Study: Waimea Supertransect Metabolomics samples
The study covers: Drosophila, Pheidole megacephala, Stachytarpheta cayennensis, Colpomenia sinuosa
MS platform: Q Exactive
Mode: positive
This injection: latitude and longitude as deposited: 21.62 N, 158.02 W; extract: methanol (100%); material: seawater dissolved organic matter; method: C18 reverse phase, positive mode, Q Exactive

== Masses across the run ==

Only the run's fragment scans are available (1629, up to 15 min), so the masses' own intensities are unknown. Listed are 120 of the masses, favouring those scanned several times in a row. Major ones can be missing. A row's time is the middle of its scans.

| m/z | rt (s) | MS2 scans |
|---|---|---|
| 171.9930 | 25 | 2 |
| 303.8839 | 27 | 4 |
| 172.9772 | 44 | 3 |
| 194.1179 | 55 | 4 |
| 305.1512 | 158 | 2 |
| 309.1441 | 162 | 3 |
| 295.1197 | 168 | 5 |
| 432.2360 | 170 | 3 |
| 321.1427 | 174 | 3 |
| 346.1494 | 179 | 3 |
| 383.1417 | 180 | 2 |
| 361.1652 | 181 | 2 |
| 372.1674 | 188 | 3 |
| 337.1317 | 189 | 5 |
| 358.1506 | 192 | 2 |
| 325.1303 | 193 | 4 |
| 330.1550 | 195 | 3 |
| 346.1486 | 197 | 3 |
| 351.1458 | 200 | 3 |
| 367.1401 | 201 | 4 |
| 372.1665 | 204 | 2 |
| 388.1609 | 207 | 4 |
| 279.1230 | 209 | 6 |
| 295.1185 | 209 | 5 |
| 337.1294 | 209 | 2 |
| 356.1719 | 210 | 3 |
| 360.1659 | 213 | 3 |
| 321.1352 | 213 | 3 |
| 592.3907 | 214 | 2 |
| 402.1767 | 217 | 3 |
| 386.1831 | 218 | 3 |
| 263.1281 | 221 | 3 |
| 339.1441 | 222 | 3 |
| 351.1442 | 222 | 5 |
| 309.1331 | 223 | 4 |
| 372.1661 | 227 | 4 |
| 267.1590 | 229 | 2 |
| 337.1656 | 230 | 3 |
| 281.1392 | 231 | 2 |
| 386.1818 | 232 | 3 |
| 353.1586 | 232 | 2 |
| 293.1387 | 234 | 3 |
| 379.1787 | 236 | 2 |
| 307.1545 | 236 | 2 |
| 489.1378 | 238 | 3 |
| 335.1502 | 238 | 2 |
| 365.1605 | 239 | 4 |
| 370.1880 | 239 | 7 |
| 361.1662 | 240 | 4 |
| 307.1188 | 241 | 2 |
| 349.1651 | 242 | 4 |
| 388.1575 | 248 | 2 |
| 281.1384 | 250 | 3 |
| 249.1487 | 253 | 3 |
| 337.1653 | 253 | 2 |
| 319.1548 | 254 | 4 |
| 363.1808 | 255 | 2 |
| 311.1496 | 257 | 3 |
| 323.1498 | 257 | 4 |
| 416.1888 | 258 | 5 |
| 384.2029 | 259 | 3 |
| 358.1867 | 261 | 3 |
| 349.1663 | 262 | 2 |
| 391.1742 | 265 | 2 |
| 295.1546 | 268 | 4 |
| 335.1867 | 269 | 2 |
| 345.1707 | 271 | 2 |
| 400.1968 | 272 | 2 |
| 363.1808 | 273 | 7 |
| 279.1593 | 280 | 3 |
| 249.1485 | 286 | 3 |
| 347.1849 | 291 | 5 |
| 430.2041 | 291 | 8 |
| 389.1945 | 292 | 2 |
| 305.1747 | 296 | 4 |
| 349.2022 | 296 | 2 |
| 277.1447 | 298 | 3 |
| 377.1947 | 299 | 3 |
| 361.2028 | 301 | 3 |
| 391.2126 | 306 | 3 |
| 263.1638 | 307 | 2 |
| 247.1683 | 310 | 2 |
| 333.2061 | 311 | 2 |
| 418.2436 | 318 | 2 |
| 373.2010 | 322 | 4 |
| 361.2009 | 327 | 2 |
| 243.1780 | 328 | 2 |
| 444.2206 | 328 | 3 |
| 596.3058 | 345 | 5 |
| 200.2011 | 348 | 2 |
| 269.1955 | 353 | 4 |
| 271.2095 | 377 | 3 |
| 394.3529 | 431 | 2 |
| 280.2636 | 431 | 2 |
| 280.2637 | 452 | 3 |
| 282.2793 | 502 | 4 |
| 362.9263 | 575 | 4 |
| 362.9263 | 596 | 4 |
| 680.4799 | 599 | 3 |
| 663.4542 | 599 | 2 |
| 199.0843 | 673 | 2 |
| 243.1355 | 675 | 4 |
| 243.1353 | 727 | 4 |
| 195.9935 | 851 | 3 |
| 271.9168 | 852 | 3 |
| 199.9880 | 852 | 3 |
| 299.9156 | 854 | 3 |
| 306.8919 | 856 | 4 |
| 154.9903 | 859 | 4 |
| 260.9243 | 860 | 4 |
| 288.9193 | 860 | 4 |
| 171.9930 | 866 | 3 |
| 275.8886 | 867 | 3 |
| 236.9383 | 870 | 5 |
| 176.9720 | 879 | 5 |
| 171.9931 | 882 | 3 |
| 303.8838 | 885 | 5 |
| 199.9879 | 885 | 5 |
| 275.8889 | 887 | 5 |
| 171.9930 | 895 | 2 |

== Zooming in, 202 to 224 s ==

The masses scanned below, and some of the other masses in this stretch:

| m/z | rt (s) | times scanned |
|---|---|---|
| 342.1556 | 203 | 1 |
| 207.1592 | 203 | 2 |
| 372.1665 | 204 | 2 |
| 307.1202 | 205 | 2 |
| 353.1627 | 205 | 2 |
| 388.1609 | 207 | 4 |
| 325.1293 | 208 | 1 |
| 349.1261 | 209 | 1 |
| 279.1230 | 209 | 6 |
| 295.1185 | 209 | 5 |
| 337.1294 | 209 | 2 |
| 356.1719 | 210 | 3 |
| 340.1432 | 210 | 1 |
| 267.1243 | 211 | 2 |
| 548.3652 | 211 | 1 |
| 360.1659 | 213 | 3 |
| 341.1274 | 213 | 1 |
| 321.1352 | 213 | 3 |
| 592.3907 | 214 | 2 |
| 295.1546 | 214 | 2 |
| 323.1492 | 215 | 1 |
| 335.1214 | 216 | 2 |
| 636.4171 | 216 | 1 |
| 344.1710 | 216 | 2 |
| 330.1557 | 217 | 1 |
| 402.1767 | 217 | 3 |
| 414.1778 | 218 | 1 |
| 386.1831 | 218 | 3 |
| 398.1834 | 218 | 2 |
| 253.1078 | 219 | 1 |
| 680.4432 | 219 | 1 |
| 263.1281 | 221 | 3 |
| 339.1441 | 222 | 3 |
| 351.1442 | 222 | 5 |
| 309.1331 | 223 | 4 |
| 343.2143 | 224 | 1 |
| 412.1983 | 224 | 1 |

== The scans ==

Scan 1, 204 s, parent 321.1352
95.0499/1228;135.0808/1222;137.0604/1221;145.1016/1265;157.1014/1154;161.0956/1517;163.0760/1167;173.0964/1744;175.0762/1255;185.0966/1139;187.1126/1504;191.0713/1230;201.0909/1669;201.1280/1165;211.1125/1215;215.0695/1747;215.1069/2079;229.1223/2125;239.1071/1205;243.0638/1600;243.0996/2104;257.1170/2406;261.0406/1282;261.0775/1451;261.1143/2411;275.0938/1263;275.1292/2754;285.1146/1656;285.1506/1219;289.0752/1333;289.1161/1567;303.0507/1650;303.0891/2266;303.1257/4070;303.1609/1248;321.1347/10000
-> Ion C17H21O6+, likely [M+H]+ of C17H20O6; structure open. (p = 0.78).
Annotated peaks:
- 95.0499 C6H7O+
- 135.0808 C9H11O+
- 137.0604 C8H9O2+
- 145.1016 C11H13+
- 157.1014 C12H13+
- 163.0760 C10H11O2+
- 173.0964 C12H13O+
- 175.0762 C11H11O2+
- 185.0966 C13H13O+
- 187.1126 C13H15O+
- 191.0713 C11H11O3+
- 201.0909 C13H13O2+
- 201.1280 C14H17O+
- 211.1125 C15H15O+
- 215.1069 C14H15O2+
- 229.1223 C15H17O2+ (C2H4O4 lost)
- 239.1071 C16H15O2+
- 257.1170 C16H17O3+ (CH2O2 + H2O lost)
- 261.0775 C14H13O5+ (C3H8O lost)
- 261.1143 C15H17O4+ (C2H4O2 lost)
- 275.0938 C15H15O5+ (C2H6O lost)
- 275.1292 C16H19O4+ (CH2O2 lost)
- 285.1146 C17H17O4+ (2 H2O lost)
- 303.1257 C17H19O5+ (H2O lost)
- 321.1347 precursor

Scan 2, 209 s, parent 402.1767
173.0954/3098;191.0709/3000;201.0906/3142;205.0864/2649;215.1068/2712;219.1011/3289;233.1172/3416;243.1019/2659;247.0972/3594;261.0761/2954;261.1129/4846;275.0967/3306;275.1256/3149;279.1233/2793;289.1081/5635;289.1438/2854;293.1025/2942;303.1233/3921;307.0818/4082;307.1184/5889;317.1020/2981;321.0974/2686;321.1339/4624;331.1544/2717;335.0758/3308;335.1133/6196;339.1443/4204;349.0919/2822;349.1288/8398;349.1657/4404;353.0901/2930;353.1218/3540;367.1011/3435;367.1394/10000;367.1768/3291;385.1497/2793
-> Ion C18H28NO9+, likely [M+NH4]+ of C18H24O9; structure open. (p = 0.96).
Annotated peaks:
- 191.0709 C11H11O3+
- 205.0864 C12H13O3+
- 215.1068 C14H15O2+
- 233.1172 C14H17O3+
- 243.1019 C15H15O3+
- 261.1129 C15H17O4+
- 279.1233 C15H19O5+
- 289.1081 C16H17O5+
- 289.1438 C17H21O4+
- 293.1025 C15H17O6+
- 303.1233 C17H19O5+
- 307.0818 C15H15O7+
- 307.1184 C16H19O6+
- 317.1020 C17H17O6+
- 321.0974 C16H17O7+
- 321.1339 C17H21O6+
- 335.1133 C17H19O7+
- 339.1443 C17H23O7+ (CH5NO2 lost)
- 349.1288 C18H21O7+ (2 H2O + NH3 lost)
- 367.1394 C18H23O8+ (H2O + NH3 lost)
- 385.1497 C18H25O9+ (NH3 lost)

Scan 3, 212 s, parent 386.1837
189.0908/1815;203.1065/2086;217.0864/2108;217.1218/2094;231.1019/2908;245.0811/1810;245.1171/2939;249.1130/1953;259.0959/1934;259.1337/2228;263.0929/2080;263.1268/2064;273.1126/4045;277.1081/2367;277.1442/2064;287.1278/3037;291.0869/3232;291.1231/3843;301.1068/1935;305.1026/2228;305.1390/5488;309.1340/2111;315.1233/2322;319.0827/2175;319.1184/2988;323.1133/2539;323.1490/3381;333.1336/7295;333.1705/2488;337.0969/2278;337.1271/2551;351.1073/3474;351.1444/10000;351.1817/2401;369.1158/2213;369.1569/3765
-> Ion C18H28NO8+, likely [M+NH4]+ of C18H24O8; structure open. (p = 0.99).
Annotated peaks:
- 189.0908 C12H13O2+
- 203.1065 C13H15O2+
- 245.1171 C15H17O3+
- 249.1130 C14H17O4+
- 259.1337 C16H19O3+
- 273.1126 C16H17O4+
- 277.1081 C15H17O5+
- 277.1442 C16H21O4+
- 287.1278 C17H19O4+
- 291.0869 C15H15O6+
- 291.1231 C16H19O5+
- 301.1068 C17H17O5+
- 305.1026 C16H17O6+
- 305.1390 C17H21O5+
- 309.1340 C16H21O6+ (C2H7NO2 lost)
- 315.1233 C18H19O5+
- 319.1184 C17H19O6+
- 323.1133 C16H19O7+
- 323.1490 C17H23O6+ (CH5NO2 lost)
- 333.1336 C18H21O6+ (2 H2O + NH3 lost)
- 351.1444 C18H23O7+ (H2O + NH3 lost)
- 369.1569 C18H25O8+ (NH3 lost)

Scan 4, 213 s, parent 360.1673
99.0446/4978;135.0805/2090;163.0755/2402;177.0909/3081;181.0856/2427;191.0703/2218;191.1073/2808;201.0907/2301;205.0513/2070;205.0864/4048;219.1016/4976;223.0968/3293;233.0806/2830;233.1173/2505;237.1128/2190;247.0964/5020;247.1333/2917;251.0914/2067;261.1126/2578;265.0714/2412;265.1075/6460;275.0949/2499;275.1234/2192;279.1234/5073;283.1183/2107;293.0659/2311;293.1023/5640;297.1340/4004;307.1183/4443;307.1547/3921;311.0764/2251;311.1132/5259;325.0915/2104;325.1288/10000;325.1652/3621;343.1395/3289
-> Ion C16H26NO8+, likely [M+NH4]+ of C16H22O8; structure open. (p = 0.94).
Annotated peaks:
- 99.0446 C5H7O2+
- 135.0805 C9H11O+
- 163.0755 C10H11O2+
- 177.0909 C11H13O2+
- 191.0703 C11H11O3+
- 191.1073 C12H15O2+
- 219.1016 C13H15O3+
- 223.0968 C12H15O4+
- 233.0806 C13H13O4+
- 233.1173 C14H17O3+
- 237.1128 C13H17O4+
- 247.0964 C14H15O4+
- 247.1333 C15H19O3+
- 251.0914 C13H15O5+
- 261.1126 C15H17O4+
- 265.0714 C13H13O6+
- 265.1075 C14H17O5+
- 279.1234 C15H19O5+
- 283.1183 C14H19O6+ (C2H7NO2 lost)
- 293.1023 C15H17O6+
- 297.1340 C15H21O6+ (CH5NO2 lost)
- 307.1183 C16H19O6+ (2 H2O + NH3 lost)
- 311.1132 C15H19O7+
- 325.1288 C16H21O7+ (H2O + NH3 lost)
- 343.1395 C16H23O8+ (NH3 lost)

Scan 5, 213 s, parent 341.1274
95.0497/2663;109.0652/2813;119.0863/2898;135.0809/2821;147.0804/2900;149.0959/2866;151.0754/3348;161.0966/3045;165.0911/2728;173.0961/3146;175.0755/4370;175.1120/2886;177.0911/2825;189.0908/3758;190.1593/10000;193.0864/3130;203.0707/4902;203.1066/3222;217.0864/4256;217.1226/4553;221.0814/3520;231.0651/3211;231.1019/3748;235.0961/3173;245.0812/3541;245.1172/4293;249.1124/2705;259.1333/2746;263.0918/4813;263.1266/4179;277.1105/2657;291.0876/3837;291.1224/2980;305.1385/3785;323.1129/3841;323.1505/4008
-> Low-mass fragments fit 119.0863 C9H11+, 95.0497 C6H7O+. Formula candidates: C14H21N4O4S+, score 0.11.

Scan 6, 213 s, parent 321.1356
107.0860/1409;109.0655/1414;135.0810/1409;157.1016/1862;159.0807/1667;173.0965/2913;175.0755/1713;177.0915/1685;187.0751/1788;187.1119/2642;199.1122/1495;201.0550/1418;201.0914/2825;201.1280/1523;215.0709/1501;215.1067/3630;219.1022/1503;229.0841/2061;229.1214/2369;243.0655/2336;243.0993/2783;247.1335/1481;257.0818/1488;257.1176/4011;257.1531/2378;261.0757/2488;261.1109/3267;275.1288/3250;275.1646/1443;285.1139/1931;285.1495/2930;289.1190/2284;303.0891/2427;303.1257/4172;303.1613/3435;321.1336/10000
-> The ion is C17H21O6+. (p = 0.99).
Annotated peaks:
- 107.0860 C8H11+
- 109.0655 C7H9O+
- 135.0810 C9H11O+
- 157.1016 C12H13+
- 159.0807 C11H11O+
- 173.0965 C12H13O+
- 175.0755 C11H11O2+
- 177.0915 C11H13O2+
- 187.0751 C12H11O2+
- 187.1119 C13H15O+
- 199.1122 C14H15O+
- 201.0550 C12H9O3+
- 201.0914 C13H13O2+
- 201.1280 C14H17O+
- 215.0709 C13H11O3+
- 215.1067 C14H15O2+
- 219.1022 C13H15O3+
- 243.0655 C14H11O4+
- 247.1335 C15H19O3+ (C2H2O3 lost)
- 257.0818 C15H13O4+
- 257.1176 C16H17O3+ (CH2O2 + H2O lost)
- 261.0757 C14H13O5+ (C3H8O lost)
- 275.1288 C16H19O4+ (CH2O2 lost)
- 285.1139 C17H17O4+ (2 H2O lost)
- 303.1257 C17H19O5+ (H2O lost)
- 321.1336 precursor
Possible structures for C17H20O6 [M+H]+ (probability):
- Oidiolactone A, COC1OC(=O)C=C2C3(C)CCCC4(C)C(=O)OC(C43)C3OC213: 0.19
- Oidiolactone I, COC(=O)C=C1C2(C)CCCC3(C)C(=O)OC(C32)C2OC12C=O: 0.13
- something else: 0.68

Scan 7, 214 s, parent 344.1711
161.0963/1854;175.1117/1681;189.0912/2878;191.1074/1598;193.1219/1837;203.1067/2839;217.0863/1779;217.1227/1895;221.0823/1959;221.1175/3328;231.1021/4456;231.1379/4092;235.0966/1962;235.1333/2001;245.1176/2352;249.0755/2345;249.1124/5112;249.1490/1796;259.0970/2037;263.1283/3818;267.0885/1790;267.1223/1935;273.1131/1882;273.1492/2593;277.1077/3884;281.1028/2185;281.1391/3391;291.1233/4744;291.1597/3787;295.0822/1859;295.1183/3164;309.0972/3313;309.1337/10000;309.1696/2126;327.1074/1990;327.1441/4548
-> Ion C16H26NO7+, likely [M+NH4]+ of C16H22O7; structure open. (p = 0.97).
Annotated peaks:
- 161.0963 C11H13O+
- 175.1117 C12H15O+
- 189.0912 C12H13O2+
- 191.1074 C12H15O2+
- 203.1067 C13H15O2+
- 217.0863 C13H13O3+
- 217.1227 C14H17O2+
- 221.1175 C13H17O3+
- 231.1021 C14H15O3+
- 231.1379 C15H19O2+
- 235.0966 C13H15O4+
- 235.1333 C14H19O3+
- 245.1176 C15H17O3+
- 249.0755 C13H13O5+
- 249.1124 C14H17O4+
- 249.1490 C15H21O3+ (CH5NO4 lost)
- 259.0970 C15H15O4+
- 263.1283 C15H19O4+
- 267.0885 C13H15O6+
- 273.1131 C16H17O4+
- 277.1077 C15H17O5+
- 281.1028 C14H17O6+
- 281.1391 C15H21O5+ (CH5NO2 lost)
- 291.1233 C16H19O5+ (2 H2O + NH3 lost)
- 295.1183 C15H19O6+
- 309.1337 C16H21O6+ (H2O + NH3 lost)
- 327.1441 C16H23O7+ (NH3 lost)

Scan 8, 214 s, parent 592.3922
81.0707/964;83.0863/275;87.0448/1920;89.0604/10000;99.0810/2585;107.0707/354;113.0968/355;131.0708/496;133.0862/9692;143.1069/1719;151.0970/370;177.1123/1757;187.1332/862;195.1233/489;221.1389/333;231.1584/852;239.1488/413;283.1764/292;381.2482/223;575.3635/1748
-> Ion C26H58NO13+, likely [M+NH4]+ of C26H54O13; structure open. (p = 0.99).
Annotated peaks:
- 81.0707 C6H9+
- 87.0448 C4H7O2+
- 89.0604 C4H9O2+
- 99.0810 C6H11O+
- 131.0708 C6H11O3+
- 133.0862 C6H13O3+
- 143.1069 C8H15O2+
- 177.1123 C8H17O4+
- 187.1332 C10H19O3+
- 195.1233 C8H19O5+
- 239.1488 C10H23O6+
- 575.3635 C26H55O13+ (NH3 lost)

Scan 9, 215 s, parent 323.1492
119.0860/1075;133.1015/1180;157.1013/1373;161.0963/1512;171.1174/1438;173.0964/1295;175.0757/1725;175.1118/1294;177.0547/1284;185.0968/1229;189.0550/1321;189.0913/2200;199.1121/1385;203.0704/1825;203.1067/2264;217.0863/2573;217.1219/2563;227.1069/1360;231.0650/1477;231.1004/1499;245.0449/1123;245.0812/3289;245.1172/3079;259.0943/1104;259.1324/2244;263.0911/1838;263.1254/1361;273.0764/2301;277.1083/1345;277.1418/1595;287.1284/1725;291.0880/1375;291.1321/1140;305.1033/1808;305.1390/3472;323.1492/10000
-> Likely metal adduct ion. (p = 0.58)

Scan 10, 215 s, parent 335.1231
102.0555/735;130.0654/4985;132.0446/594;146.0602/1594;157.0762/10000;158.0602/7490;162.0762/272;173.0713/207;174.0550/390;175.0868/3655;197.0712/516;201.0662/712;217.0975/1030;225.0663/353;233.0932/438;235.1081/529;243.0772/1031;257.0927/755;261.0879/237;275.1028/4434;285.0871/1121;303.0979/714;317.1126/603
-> Reads as calcium adduct ion (CaC8H24N4O6Na+). (p = 0.54)

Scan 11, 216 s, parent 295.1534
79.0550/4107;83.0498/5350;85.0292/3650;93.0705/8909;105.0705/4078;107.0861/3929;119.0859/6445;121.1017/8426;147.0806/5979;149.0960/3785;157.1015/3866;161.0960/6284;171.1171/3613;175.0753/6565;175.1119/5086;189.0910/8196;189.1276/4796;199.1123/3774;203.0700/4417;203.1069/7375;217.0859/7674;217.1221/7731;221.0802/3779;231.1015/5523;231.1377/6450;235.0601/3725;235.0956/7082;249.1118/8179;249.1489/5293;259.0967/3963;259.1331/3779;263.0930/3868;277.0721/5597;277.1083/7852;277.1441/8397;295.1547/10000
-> Ion C16H23O5+, likely [M+H]+ of C16H22O5; structure open. (p = 0.73).
Annotated peaks:
- 79.0550 C6H7+
- 83.0498 C5H7O+
- 85.0292 C4H5O2+
- 93.0705 C7H9+
- 105.0705 C8H9+
- 107.0861 C8H11+
- 119.0859 C9H11+
- 121.1017 C9H13+
- 147.0806 C10H11O+
- 149.0960 C10H13O+
- 157.1015 C12H13+
- 161.0960 C11H13O+
- 171.1171 C13H15+
- 175.0753 C11H11O2+
- 175.1119 C12H15O+
- 189.0910 C12H13O2+
- 189.1276 C13H17O+
- 199.1123 C14H15O+
- 203.1069 C13H15O2+ (C3H8O3 lost)
- 217.0859 C13H13O3+
- 217.1221 C14H17O2+ (C2H6O3 lost)
- 231.1015 C14H15O3+
- 231.1377 C15H19O2+ (CH2O2 + H2O lost)
- 249.1118 C14H17O4+ (C2H6O lost)
- 249.1489 C15H21O3+ (CH2O2 lost)
- 259.1331 C16H19O3+ (2 H2O lost)
- 277.1441 C16H21O4+ (H2O lost)
- 295.1547 precursor

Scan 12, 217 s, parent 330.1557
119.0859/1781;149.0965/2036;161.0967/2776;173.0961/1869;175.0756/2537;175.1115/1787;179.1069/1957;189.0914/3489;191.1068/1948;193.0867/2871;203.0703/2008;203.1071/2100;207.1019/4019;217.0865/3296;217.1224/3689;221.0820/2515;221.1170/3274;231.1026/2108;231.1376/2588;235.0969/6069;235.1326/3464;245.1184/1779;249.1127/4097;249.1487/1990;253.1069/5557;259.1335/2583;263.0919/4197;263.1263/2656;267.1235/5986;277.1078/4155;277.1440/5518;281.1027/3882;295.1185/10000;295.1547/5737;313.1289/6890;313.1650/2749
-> Ion C15H24NO7+, likely [M+NH4]+ of C15H20O7; structure open. (p = 0.98).
Annotated peaks:
- 119.0859 C9H11+
- 149.0965 C10H13O+
- 161.0967 C11H13O+
- 173.0961 C12H13O+
- 175.0756 C11H11O2+
- 179.1069 C11H15O2+
- 189.0914 C12H13O2+
- 191.1068 C12H15O2+
- 193.0867 C11H13O3+
- 203.0703 C12H11O3+
- 203.1071 C13H15O2+
- 207.1019 C12H15O3+
- 217.0865 C13H13O3+
- 217.1224 C14H17O2+
- 221.0820 C12H13O4+
- 221.1170 C13H17O3+
- 231.1026 C14H15O3+
- 235.0969 C13H15O4+
- 235.1326 C14H19O3+ (CH5NO4 lost)
- 249.1127 C14H17O4+
- 253.1069 C13H17O5+ (C2H7NO2 lost)
- 263.0919 C14H15O5+
- 267.1235 C14H19O5+ (CH5NO2 lost)
- 277.1078 C15H17O5+ (2 H2O + NH3 lost)
- 281.1027 C14H17O6+
- 295.1185 C15H19O6+ (H2O + NH3 lost)
- 313.1289 C15H21O7+ (NH3 lost)

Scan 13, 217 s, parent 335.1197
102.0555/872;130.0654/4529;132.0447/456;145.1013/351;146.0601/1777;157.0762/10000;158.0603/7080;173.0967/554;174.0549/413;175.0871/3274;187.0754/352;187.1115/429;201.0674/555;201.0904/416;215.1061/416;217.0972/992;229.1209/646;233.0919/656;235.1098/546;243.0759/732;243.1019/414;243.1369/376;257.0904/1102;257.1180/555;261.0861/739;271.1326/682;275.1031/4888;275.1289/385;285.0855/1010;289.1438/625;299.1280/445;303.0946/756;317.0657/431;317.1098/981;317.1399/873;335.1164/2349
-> Reads as calcium adduct ion (CaC8H24N4O6Na+). (p = 0.54)

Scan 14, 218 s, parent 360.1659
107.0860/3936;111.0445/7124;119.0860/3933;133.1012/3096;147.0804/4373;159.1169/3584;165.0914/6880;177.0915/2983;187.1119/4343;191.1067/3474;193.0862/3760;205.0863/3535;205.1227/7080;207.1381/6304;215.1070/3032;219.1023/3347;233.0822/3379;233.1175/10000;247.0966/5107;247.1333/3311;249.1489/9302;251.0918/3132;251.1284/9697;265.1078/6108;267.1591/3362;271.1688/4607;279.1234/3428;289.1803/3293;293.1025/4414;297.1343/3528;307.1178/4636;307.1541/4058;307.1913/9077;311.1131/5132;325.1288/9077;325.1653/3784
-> Ion C16H26NO8+, likely [M+NH4]+ of C16H22O8; structure open. (p = 0.97).
Annotated peaks:
- 107.0860 C8H11+
- 111.0445 C6H7O2+
- 119.0860 C9H11+
- 133.1012 C10H13+
- 147.0804 C10H11O+
- 159.1169 C12H15+
- 165.0914 C10H13O2+
- 177.0915 C11H13O2+
- 187.1119 C13H15O+
- 191.1067 C12H15O2+
- 193.0862 C11H13O3+
- 205.1227 C13H17O2+
- 207.1381 C13H19O2+
- 215.1070 C14H15O2+
- 219.1023 C13H15O3+
- 233.0822 C13H13O4+
- 233.1175 C14H17O3+
- 247.0966 C14H15O4+
- 247.1333 C15H19O3+
- 249.1489 C15H21O3+
- 251.0918 C13H15O5+
- 251.1284 C14H19O4+
- 265.1078 C14H17O5+
- 267.1591 C15H23O4+ (CH3NO4 lost)
- 279.1234 C15H19O5+
- 293.1025 C15H17O6+
- 297.1343 C15H21O6+ (CH5NO2 lost)
- 307.1178 C16H19O6+ (2 H2O + NH3 lost)
- 311.1131 C15H19O7+
- 325.1288 C16H21O7+ (H2O + NH3 lost)

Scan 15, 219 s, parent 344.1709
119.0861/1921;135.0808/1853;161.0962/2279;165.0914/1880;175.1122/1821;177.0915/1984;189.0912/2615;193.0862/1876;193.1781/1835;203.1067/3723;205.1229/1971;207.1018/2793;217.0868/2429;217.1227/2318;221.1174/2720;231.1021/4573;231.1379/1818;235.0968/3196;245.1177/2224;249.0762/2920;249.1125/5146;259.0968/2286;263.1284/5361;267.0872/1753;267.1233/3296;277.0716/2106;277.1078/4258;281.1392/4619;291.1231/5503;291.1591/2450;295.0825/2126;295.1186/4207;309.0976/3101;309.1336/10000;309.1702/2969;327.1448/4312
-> Ion C16H26NO7+, likely [M+NH4]+ of C16H22O7; structure open. (p = 0.99).
Annotated peaks:
- 119.0861 C9H11+
- 135.0808 C9H11O+
- 161.0962 C11H13O+
- 165.0914 C10H13O2+
- 175.1122 C12H15O+
- 177.0915 C11H13O2+
- 189.0912 C12H13O2+
- 193.0862 C11H13O3+
- 203.1067 C13H15O2+
- 205.1229 C13H17O2+
- 207.1018 C12H15O3+
- 217.0868 C13H13O3+
- 217.1227 C14H17O2+
- 221.1174 C13H17O3+
- 231.1021 C14H15O3+
- 231.1379 C15H19O2+
- 235.0968 C13H15O4+
- 245.1177 C15H17O3+
- 249.0762 C13H13O5+
- 249.1125 C14H17O4+
- 259.0968 C15H15O4+
- 263.1284 C15H19O4+
- 267.0872 C13H15O6+
- 267.1233 C14H19O5+ (C2H7NO2 lost)
- 277.1078 C15H17O5+
- 281.1392 C15H21O5+ (CH5NO2 lost)
- 291.1231 C16H19O5+ (2 H2O + NH3 lost)
- 295.1186 C15H19O6+
- 309.1336 C16H21O6+ (H2O + NH3 lost)
- 327.1448 C16H23O7+ (NH3 lost)

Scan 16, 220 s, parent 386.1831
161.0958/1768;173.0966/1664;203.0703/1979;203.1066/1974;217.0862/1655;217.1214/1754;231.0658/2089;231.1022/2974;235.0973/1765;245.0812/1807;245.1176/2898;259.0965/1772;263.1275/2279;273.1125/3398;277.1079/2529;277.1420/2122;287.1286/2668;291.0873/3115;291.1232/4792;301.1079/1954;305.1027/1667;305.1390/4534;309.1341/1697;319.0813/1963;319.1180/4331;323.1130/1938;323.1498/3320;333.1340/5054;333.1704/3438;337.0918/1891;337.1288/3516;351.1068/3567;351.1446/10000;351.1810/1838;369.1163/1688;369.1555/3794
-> Ion C18H28NO8+, likely [M+NH4]+ of C18H24O8; structure open. (p = 0.98).
Annotated peaks:
- 161.0958 C11H13O+
- 173.0966 C12H13O+
- 203.0703 C12H11O3+
- 203.1066 C13H15O2+
- 235.0973 C13H15O4+
- 245.1176 C15H17O3+
- 259.0965 C15H15O4+
- 263.1275 C15H19O4+
- 273.1125 C16H17O4+
- 277.1079 C15H17O5+
- 287.1286 C17H19O4+
- 291.0873 C15H15O6+
- 291.1232 C16H19O5+
- 301.1079 C17H17O5+
- 305.1027 C16H17O6+
- 305.1390 C17H21O5+
- 309.1341 C16H21O6+ (C2H7NO2 lost)
- 319.1180 C17H19O6+
- 323.1130 C16H19O7+
- 323.1498 C17H23O6+ (CH5NO2 lost)
- 333.1340 C18H21O6+ (2 H2O + NH3 lost)
- 337.1288 C17H21O7+
- 351.1446 C18H23O7+ (H2O + NH3 lost)
- 369.1555 C18H25O8+ (NH3 lost)

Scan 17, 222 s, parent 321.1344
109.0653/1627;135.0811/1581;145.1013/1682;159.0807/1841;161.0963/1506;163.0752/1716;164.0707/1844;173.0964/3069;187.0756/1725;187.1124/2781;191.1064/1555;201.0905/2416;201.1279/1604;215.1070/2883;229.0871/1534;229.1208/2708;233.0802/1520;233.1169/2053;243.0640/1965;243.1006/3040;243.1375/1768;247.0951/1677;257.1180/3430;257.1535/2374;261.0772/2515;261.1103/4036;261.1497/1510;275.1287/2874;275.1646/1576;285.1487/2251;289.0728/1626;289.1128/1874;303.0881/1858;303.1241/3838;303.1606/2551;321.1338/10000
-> The ion is C17H21O6+. (p = 0.99).
Annotated peaks:
- 109.0653 C7H9O+
- 135.0811 C9H11O+
- 145.1013 C11H13+
- 159.0807 C11H11O+
- 161.0963 C11H13O+
- 163.0752 C10H11O2+
- 173.0964 C12H13O+
- 187.0756 C12H11O2+
- 187.1124 C13H15O+
- 201.1279 C14H17O+
- 215.1070 C14H15O2+
- 229.0871 C14H13O3+ (C3H8O3 lost)
- 233.1169 C14H17O3+ (C3H4O3 lost)
- 257.1180 C16H17O3+ (CH2O2 + H2O lost)
- 261.0772 C14H13O5+ (C3H8O lost)
- 275.1287 C16H19O4+ (CH2O2 lost)
- 303.1241 C17H19O5+ (H2O lost)
- 321.1338 precursor
Possible structures for C17H20O6 [M+H]+ (probability):
- Oidiolactone A, COC1OC(=O)C=C2C3(C)CCCC4(C)C(=O)OC(C43)C3OC213: 0.20
- Oidiolactone I, COC(=O)C=C1C2(C)CCCC3(C)C(=O)OC(C32)C2OC12C=O: 0.13
- something else: 0.67

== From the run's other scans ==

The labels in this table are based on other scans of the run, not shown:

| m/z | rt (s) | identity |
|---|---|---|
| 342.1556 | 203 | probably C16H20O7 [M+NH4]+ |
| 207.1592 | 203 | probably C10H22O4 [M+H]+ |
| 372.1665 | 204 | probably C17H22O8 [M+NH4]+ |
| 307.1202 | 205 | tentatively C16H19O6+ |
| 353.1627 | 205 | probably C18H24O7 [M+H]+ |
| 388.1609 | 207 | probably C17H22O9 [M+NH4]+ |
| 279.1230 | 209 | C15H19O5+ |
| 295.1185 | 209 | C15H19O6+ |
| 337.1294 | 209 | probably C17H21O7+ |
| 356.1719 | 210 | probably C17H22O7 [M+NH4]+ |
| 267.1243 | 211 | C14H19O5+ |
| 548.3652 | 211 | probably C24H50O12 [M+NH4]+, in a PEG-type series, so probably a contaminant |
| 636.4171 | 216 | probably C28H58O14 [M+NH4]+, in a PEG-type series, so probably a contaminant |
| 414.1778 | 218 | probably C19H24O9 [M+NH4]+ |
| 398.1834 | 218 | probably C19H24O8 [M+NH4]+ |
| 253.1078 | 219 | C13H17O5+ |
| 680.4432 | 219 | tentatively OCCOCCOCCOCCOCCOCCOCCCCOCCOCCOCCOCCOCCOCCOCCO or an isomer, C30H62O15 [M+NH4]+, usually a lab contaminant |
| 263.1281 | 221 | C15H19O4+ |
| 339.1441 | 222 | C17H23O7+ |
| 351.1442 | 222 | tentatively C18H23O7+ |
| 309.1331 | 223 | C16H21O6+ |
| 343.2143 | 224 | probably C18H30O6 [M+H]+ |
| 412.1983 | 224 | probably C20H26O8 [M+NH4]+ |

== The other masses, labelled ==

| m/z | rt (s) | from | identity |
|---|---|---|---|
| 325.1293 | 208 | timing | probably [M+H-H2O]+ of the molecule that gives 360.1659 (C16H22O8) |
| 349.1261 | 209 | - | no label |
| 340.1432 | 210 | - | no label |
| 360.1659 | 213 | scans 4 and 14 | probably C16H22O8 [M+NH4]+ |
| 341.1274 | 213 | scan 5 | no label |
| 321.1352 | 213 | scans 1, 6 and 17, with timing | probably [M+H-H2O]+ of the molecule that gives 356.1719 (C17H22O7) |
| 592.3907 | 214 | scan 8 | probably C26H54O13 [M+NH4]+, in a PEG-type series, so probably a contaminant |
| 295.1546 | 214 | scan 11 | probably C16H22O5 [M+H]+ |
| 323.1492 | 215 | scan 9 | probably a metal adduct ion |
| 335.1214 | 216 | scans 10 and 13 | probably a calcium adduct ion |
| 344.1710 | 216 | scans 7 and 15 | probably C16H22O7 [M+NH4]+ |
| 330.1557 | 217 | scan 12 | probably C15H20O7 [M+NH4]+ |
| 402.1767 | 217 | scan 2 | probably C18H24O9 [M+NH4]+ |
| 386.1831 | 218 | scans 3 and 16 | probably C18H24O8 [M+NH4]+ |

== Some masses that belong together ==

- At 210 s, 2 masses probably come from one molecule, C17H22O7: 356.1719 [M+NH4]+ and 321.1352 [M+H-H2O]+.
- At 213 s, 2 masses probably come from one molecule, C16H22O8: 360.1659 [M+NH4]+ and 325.1293 [M+H-H2O]+.